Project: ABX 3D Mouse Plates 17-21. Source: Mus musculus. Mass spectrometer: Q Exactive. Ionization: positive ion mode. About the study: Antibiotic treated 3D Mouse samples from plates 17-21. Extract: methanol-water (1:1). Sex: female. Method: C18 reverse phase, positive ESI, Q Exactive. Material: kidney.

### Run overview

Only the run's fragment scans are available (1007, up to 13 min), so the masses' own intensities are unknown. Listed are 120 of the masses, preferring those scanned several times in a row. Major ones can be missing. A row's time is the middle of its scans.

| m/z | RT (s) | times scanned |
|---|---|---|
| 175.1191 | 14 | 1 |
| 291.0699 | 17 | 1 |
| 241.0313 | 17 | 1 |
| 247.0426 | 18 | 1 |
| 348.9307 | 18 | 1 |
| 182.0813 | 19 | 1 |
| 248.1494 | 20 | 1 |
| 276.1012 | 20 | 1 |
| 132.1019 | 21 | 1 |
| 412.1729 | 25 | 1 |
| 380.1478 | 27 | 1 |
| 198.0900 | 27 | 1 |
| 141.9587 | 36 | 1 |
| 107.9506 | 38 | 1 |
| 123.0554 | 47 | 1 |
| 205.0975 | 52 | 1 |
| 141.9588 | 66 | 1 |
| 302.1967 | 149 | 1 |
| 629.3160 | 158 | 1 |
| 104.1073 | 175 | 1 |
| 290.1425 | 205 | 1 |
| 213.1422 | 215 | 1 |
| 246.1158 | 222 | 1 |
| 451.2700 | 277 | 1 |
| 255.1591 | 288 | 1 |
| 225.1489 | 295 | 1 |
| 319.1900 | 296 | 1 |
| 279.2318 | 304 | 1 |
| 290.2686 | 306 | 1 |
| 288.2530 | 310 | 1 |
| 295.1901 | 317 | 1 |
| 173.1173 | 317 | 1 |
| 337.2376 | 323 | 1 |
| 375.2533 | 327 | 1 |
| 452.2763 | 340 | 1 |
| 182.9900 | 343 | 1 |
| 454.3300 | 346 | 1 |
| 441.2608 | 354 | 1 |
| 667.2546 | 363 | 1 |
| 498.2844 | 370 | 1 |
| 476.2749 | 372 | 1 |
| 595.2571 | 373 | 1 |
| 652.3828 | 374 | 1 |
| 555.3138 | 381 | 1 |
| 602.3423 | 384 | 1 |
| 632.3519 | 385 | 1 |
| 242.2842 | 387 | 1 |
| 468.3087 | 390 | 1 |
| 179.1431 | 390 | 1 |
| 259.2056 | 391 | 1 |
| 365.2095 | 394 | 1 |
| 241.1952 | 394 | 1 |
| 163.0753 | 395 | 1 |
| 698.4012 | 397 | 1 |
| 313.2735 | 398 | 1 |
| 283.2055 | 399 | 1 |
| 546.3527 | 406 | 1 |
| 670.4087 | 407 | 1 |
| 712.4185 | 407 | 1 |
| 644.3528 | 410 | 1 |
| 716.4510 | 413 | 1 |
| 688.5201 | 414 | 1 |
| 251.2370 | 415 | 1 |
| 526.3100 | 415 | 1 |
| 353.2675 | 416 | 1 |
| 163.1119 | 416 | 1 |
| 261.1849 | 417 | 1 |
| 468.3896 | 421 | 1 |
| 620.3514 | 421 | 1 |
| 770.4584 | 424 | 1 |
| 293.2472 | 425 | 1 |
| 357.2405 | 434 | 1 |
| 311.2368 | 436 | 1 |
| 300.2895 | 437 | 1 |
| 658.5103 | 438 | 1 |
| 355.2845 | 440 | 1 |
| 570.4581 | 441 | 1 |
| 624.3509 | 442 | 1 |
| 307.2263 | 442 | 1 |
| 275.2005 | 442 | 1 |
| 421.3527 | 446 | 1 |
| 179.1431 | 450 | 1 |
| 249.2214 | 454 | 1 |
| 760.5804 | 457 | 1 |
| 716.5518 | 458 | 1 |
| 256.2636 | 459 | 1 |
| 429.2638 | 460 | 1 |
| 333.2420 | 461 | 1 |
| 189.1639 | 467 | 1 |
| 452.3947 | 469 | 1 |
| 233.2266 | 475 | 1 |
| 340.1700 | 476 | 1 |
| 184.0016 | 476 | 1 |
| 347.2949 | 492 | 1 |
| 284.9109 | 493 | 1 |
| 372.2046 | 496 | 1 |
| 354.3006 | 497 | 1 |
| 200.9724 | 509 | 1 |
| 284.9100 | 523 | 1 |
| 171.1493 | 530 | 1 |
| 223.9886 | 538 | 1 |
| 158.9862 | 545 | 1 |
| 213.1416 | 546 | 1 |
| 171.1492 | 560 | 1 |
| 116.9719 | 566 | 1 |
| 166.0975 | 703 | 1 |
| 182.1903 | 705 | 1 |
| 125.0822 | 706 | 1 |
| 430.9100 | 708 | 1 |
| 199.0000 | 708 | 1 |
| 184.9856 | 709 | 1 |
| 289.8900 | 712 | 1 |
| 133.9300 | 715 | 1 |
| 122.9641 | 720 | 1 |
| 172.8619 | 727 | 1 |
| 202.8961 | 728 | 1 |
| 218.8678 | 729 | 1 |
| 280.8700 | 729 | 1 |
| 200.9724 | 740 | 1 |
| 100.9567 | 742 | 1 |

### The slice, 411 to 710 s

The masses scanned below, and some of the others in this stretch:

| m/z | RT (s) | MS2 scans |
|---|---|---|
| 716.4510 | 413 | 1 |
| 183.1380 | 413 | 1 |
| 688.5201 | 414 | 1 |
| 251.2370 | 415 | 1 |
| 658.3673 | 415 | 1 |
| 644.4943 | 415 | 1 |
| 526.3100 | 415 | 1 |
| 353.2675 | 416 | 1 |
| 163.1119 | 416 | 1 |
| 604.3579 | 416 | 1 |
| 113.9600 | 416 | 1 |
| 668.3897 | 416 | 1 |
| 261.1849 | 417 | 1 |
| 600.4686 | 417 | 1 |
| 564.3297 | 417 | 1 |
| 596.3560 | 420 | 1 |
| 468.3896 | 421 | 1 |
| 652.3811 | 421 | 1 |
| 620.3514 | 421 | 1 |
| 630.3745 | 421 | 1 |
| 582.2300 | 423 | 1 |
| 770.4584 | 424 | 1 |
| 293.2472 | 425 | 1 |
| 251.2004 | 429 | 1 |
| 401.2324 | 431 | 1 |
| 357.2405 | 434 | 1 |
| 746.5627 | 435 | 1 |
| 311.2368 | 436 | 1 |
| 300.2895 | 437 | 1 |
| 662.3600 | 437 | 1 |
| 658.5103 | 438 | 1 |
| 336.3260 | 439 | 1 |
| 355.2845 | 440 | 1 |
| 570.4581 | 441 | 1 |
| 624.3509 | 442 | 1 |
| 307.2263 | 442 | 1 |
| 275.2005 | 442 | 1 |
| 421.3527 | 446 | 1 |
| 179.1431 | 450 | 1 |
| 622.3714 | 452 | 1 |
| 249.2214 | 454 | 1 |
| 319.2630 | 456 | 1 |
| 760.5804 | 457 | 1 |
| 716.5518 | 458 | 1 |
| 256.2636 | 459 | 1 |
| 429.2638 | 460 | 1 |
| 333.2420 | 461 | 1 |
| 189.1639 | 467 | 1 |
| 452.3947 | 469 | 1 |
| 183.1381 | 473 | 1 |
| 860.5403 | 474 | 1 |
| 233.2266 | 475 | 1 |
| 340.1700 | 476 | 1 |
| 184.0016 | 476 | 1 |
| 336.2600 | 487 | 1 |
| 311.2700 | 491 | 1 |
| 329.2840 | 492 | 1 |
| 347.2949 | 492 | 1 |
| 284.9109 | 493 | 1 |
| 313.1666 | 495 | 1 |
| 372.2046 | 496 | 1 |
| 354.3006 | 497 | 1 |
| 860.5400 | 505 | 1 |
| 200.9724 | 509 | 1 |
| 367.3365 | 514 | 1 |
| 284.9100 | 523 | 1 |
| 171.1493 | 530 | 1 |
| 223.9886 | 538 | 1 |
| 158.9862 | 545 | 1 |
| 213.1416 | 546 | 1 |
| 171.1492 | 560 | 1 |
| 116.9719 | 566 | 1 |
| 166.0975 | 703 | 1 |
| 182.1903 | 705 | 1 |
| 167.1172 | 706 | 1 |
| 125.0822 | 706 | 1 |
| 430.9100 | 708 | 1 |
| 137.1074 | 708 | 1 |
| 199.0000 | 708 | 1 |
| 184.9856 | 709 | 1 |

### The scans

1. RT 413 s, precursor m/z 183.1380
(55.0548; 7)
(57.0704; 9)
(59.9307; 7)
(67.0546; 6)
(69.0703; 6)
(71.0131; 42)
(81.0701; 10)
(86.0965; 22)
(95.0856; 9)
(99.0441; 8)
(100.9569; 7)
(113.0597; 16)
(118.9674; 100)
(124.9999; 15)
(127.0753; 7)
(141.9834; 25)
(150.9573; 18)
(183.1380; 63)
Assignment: Fragments with one fitting formula: 113.0597 C6H9O2+, 95.0856 C7H11+, 81.0701 C6H9+, 71.0131 C3H3O2+, 57.0704 C4H9+.

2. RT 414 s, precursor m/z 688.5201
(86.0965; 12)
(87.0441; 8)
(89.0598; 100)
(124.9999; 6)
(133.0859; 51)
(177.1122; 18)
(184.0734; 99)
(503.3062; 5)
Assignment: Fragments with one fitting formula: 133.0859 C6H13O3+, 89.0598 C4H9O2+, 87.0441 C4H7O2+, 86.0965 C5H12N+. Possible markers: 133.0859 (polyethylene glycol unit), 89.0598 (polyethylene glycol unit).

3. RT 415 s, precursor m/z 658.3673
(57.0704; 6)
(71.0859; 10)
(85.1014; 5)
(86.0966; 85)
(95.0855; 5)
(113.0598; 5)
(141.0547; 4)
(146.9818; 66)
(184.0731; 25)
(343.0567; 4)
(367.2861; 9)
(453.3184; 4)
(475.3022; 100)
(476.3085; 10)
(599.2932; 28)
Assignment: Losses from the precursor: C3H9N to 599.2932. Fragments: 367.2861 C22H39O4+, 146.9818 C2H5NaO4P+, 86.0966 C5H12N+, 71.0859 C5H11+. Best ion formula, uncertain: C31H58NNaO10P+.

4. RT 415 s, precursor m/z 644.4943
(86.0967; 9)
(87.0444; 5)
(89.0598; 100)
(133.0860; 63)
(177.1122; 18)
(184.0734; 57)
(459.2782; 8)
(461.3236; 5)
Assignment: Fragments with one fitting formula: 133.0860 C6H13O3+, 89.0598 C4H9O2+, 87.0444 C4H7O2+, 86.0967 C5H12N+. Possible markers: 133.0860 (polyethylene glycol unit), 89.0598 (polyethylene glycol unit).

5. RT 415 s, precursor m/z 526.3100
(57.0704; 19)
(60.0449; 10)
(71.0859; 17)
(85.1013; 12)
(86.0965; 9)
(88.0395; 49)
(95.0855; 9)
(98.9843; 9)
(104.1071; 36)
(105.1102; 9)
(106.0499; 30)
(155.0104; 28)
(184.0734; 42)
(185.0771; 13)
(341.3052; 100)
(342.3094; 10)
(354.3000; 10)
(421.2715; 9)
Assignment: Fragments with one fitting formula: 106.0499 C3H8NO3+, 104.1071 C5H14NO+, 88.0395 C3H6NO2+, 71.0859 C5H11+, 57.0704 C4H9+. Possible markers: 104.1071 (choline).

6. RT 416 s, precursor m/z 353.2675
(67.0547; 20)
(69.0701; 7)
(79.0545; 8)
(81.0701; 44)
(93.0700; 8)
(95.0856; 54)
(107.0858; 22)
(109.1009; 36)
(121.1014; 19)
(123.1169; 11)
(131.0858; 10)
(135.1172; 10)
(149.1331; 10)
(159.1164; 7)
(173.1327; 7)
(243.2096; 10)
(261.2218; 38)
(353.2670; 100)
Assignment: Fragments with one fitting formula: 109.1009 C8H13+, 107.0858 C8H11+, 95.0856 C7H11+, 81.0701 C6H9+, 67.0547 C5H7+.

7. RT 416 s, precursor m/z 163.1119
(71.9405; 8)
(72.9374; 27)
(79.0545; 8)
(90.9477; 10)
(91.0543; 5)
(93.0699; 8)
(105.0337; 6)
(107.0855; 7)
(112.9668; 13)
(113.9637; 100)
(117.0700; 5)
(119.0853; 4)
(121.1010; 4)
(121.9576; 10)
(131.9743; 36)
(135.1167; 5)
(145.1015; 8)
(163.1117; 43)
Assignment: Assigned ions: 145.1015 C11H13+, 93.0699 C7H9+. Best ion formula, uncertain: C11H15O+. Some main peaks are unassigned, so the spectrum may be mixed.

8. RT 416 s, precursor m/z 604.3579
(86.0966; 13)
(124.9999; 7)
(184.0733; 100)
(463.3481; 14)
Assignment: Assigned product ions: 184.0733 C5H15NO4P+, 86.0966 C5H12N+. Best ion formula, uncertain: C30H55NO9P+.

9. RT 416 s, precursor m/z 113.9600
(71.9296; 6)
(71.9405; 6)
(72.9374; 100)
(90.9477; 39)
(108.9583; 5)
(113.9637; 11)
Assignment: Reads as inorganic or metal-containing ion.

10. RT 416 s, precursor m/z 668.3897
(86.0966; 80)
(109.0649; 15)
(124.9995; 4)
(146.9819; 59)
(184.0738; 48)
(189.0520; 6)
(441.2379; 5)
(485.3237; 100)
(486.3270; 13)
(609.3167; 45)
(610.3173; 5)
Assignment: Losses from the precursor: C3H9N to 609.3167. Assigned ions: 609.3167 C30H51NaO9P+, 146.9819 C2H5NaO4P+, 109.0649 C7H9O+, 86.0966 C5H12N+. Best ion formula, uncertain: C33H60NNaO9P+.

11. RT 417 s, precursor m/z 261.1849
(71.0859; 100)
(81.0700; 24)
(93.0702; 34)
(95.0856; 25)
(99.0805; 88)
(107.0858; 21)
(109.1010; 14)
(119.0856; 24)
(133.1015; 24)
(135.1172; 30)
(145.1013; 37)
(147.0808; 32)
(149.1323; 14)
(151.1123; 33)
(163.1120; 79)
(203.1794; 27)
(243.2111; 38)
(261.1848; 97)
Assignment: Tentatively the lipid FA 17:4;O (C17H26O3, [M+H-H2O]+).

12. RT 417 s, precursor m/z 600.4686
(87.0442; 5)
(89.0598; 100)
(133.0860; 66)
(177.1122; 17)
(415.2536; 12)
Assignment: Assigned ions: 415.2536 C18H39O10+, 177.1122 C8H17O4+, 133.0860 C6H13O3+, 89.0598 C4H9O2+. [M+NH4]+ of C30H62O10; probably Polidocanol, CCCCCCCCCCCCOCCOCCOCCOCCOCCOCCOCCOCCOCCO or a near isomer.

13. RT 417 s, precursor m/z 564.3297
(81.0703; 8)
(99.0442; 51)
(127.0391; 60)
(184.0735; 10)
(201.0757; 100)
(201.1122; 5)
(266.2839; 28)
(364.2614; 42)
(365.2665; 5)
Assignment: Tentatively the lipid PE O-22:3;O2 (C27H50NO9P, [M+H]+).

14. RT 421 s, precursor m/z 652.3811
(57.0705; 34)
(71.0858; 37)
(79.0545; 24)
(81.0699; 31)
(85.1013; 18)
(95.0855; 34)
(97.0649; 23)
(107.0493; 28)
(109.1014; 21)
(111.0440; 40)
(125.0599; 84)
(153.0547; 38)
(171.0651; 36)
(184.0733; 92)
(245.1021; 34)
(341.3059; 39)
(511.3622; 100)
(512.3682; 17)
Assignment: Ion formula C31H59NO11P+; adduct and structure open. Class: Glycerophospholipids.

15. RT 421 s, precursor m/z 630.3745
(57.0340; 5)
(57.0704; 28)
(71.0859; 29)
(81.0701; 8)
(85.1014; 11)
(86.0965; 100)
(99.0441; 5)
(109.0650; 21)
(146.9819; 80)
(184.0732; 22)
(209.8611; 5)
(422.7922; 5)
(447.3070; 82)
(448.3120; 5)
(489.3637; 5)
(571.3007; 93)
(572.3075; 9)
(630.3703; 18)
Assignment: Losses from the precursor: C3H9N to 571.3007. Tentatively the lipid PC 22:1;O (C30H58NO9P, [M+Na]+).

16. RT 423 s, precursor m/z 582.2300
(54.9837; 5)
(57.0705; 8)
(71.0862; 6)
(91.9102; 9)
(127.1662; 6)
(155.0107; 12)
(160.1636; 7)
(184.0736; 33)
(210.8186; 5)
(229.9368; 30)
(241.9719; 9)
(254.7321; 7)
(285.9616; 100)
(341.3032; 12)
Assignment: Fragments with one fitting formula: 71.0862 C5H11+, 57.0705 C4H9+.

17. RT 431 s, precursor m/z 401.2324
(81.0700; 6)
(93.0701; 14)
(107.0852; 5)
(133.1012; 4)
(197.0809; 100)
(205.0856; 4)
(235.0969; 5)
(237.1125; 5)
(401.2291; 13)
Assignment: Best ion formula, uncertain: C24H33O5+.

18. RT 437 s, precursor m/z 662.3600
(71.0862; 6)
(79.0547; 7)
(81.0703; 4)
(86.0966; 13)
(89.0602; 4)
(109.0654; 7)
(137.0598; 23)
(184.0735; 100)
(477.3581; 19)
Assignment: Fragments with one fitting formula: 109.0654 C7H9O+, 86.0966 C5H12N+, 79.0547 C6H7+.

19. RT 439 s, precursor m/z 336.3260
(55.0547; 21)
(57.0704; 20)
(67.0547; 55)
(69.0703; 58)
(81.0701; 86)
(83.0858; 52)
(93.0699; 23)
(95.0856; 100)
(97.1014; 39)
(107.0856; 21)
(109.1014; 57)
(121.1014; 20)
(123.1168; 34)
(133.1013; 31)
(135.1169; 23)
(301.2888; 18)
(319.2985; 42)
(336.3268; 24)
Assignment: Ion formula C22H42NO+; adduct and structure open.

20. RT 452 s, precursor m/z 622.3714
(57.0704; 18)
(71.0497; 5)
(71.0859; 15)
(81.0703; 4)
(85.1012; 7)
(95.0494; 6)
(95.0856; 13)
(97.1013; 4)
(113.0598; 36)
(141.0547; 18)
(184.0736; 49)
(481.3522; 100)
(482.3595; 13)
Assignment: Fragment formulas: 481.3522 C28H49O6+, 184.0736 C5H15NO4P+. Ion formula C30H57NO10P+; adduct and structure open. Class: Glycerophospholipids.

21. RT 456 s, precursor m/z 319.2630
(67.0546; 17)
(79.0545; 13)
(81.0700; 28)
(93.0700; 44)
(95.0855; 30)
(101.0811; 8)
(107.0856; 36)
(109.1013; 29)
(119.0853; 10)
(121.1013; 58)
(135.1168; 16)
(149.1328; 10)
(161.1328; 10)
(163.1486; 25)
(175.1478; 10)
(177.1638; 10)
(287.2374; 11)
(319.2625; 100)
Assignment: Ion formula C21H35O2+; adduct and structure open.

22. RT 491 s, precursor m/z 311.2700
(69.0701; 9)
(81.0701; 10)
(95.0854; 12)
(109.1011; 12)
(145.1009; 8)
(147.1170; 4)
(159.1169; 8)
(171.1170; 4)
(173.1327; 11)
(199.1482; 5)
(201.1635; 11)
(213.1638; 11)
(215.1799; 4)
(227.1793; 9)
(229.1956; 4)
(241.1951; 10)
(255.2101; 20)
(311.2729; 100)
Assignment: Fragments with one fitting formula: 147.1170 C11H15+, 109.1011 C8H13+, 95.0854 C7H11+, 81.0701 C6H9+, 69.0701 C5H9+.

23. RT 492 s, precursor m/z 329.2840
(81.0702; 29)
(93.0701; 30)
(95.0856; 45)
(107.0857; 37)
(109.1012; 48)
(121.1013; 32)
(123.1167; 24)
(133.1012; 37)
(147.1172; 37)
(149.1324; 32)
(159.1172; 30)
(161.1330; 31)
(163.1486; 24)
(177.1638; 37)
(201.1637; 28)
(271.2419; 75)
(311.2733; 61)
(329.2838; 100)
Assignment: Fragments: 311.2733 C23H35+, 271.2419 C20H31+, 177.1638 C13H21+, 109.1012 C8H13+, 107.0857 C8H11+, 95.0856 C7H11+. Ion formula C23H37O+; adduct and structure open.

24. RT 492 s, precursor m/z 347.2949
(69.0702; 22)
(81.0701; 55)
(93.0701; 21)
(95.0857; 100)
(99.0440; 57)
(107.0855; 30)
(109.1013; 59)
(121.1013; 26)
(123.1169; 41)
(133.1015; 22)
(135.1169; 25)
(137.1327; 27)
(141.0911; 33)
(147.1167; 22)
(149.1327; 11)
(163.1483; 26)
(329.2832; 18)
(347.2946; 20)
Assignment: Fragments: 109.1013 C8H13+, 99.0440 C5H7O2+, 95.0857 C7H11+. Ion formula C23H39O2+; adduct and structure open.

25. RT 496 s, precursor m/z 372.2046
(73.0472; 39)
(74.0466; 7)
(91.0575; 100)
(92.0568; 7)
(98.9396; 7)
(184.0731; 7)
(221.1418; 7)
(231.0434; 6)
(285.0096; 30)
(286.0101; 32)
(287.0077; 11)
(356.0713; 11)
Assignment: Reads as metal adduct ion.

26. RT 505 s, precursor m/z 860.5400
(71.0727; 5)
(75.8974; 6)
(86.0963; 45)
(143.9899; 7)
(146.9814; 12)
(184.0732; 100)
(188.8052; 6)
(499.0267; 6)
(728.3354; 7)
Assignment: Ion formula C46H80NNaO10P+; adduct and structure open. Class: Glycerophospholipids. This ion alone may not settle the call.

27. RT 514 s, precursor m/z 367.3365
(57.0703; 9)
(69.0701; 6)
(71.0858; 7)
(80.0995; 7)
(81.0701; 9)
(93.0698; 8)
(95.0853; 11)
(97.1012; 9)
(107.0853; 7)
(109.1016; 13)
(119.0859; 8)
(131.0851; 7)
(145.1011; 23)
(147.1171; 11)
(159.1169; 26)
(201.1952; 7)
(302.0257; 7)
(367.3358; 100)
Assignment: Fragment formulas: 159.1169 C12H15+, 147.1171 C11H15+, 145.1011 C11H13+, 109.1016 C8H13+, 95.0853 C7H11+, 57.0703 C4H9+. [M+H-2H2O]+ of C27H46O2; probably 4beta-hydroxy-cholesterol (LMST01010014), CC(C)CCCC(C)C1CCC2C3CC=C4C(O)C(O)CCC4(C)C3CCC12C or a near isomer.
Ranked candidates for C27H46O2 [M+H-2H2O]+:
  4beta-hydroxy-cholesterol (LMST01010014), CC(C)CCCC(C)C1CCC2C3CC=C4C(O)C(O)CCC4(C)C3CCC12C (0.44)
  7alpha-Hydroxycholesterol, CC(C)CCCC(C)C1CCC2C3C(O)C=C4CC(O)CCC4(C)C3CCC12C (0.15)
  CC(C)CCCC(C)C1CCC2C3C=CC4(O)CC(O)CCC4(C)C3CCC12C (0.08)
  CC(C)CCCC(C)C1CCC2C3CC(O)C4=CC(O)CCC4(C)C3CCC12C (0.05)
  CC(C)CCCC(C)C1CCC2C3CC=C4CC(O)CCC4(C)C3C(O)CC12C (0.04)
  not listed (0.24)

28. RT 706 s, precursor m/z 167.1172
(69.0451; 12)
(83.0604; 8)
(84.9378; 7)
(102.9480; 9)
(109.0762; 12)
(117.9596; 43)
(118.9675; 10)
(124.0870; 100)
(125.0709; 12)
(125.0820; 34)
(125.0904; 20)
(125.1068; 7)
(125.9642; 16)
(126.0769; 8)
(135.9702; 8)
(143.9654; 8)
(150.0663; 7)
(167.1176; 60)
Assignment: Losses from the precursor: C3H6 to 125.0709. Fragments with one fitting formula: 125.0820 C5H9N4+, 125.0709 C6H9N2O+, 124.0870 C6H10N3+, 109.0762 C6H9N2+, 69.0451 C3H5N2+.

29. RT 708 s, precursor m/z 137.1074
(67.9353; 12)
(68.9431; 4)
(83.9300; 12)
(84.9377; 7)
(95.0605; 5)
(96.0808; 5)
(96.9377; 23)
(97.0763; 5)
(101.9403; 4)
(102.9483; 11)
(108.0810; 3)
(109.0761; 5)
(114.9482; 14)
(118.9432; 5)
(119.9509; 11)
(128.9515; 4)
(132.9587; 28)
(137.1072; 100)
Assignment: Losses from the precursor: C2H4 to 109.0761, C3H6 to 95.0605. Best ion formula, uncertain: C8H13N2+. This spectrum alone may not be enough to confirm it.

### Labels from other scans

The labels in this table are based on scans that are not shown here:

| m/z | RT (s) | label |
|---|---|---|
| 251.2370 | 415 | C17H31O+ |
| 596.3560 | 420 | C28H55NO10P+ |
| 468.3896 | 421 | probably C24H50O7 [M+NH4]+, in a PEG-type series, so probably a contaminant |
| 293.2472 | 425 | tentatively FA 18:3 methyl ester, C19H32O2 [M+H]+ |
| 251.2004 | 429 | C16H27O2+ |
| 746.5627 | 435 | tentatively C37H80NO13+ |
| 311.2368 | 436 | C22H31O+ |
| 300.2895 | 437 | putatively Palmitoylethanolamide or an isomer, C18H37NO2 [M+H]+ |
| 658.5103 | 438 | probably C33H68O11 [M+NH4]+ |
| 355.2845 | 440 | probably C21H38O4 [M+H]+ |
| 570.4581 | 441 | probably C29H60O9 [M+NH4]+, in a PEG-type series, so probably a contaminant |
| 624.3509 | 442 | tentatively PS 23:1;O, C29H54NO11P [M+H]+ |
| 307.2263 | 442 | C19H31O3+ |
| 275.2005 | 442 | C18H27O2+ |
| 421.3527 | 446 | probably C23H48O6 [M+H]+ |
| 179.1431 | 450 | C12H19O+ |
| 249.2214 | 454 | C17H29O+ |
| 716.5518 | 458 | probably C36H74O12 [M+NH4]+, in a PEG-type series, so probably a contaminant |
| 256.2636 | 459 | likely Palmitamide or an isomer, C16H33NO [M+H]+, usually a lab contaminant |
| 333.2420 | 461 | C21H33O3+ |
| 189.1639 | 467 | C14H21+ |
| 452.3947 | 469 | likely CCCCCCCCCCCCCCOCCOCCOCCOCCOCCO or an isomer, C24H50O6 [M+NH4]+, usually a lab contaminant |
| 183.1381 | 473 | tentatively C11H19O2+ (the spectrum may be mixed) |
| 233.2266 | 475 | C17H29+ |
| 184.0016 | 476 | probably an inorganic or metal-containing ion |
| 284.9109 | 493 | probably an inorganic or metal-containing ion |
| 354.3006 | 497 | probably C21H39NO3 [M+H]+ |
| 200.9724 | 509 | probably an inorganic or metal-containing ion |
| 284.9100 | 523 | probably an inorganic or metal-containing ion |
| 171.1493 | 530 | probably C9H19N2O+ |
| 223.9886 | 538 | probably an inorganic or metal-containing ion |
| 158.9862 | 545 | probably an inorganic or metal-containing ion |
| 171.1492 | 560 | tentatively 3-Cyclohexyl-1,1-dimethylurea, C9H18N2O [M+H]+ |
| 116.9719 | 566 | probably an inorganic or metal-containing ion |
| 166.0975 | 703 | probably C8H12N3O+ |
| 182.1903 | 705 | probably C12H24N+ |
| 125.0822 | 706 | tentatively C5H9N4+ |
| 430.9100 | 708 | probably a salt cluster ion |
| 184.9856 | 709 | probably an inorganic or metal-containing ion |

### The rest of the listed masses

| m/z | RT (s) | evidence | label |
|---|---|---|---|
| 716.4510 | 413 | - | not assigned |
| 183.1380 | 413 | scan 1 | not assigned |
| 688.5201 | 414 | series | likely an ethoxylated polymer, in a series with steps of C2H4O |
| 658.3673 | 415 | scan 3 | tentatively C31H58NNaO10P+ |
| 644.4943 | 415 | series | likely an ethoxylated polymer, in a series with steps of C2H4O |
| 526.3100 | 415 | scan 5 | not assigned |
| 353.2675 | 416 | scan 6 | not assigned |
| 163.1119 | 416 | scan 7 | tentatively C11H15O+ (the spectrum may be mixed) |
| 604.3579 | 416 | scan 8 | tentatively C30H55NO9P+ |
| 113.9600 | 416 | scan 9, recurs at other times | probably an inorganic or metal-containing ion (perhaps background, or a peak's tail) |
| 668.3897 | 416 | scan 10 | tentatively C33H60NNaO9P+ |
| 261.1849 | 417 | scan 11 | tentatively FA 17:4;O, C17H26O3 [M+H-H2O]+ |
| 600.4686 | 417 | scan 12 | likely Polidocanol or an isomer, C30H62O10 [M+NH4]+, usually a lab contaminant |
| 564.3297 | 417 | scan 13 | tentatively PE O-22:3;O2, C27H50NO9P [M+H]+ |
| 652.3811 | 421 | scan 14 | C31H59NO11P+ |
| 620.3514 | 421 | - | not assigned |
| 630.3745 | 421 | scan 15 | tentatively PC 22:1;O, C30H58NO9P [M+Na]+ |
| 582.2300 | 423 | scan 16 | not assigned |
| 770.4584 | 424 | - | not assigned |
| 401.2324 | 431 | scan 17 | tentatively C24H33O5+ |
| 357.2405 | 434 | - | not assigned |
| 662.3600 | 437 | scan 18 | not assigned |
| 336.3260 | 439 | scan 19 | C22H42NO+ |
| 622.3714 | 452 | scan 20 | C30H57NO10P+ |
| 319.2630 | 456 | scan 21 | C21H35O2+ |
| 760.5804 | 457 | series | likely an ethoxylated polymer, in a series with steps of C2H4O |
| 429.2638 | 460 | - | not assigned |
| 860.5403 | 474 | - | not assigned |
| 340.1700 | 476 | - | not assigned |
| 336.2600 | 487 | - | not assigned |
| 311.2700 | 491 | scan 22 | not assigned |
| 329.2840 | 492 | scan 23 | C23H37O+ |
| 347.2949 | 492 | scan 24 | C23H39O2+ |
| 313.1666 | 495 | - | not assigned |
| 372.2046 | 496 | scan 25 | probably a metal adduct ion |
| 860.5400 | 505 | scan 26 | probably C46H80NNaO10P+ |
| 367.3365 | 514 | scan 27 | likely 4beta-hydroxy-cholesterol (LMST01010014) or an isomer, C27H46O2 [M+H-2H2O]+ |
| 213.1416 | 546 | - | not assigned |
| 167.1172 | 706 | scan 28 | not assigned |
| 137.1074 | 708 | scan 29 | tentatively C8H13N2+ |
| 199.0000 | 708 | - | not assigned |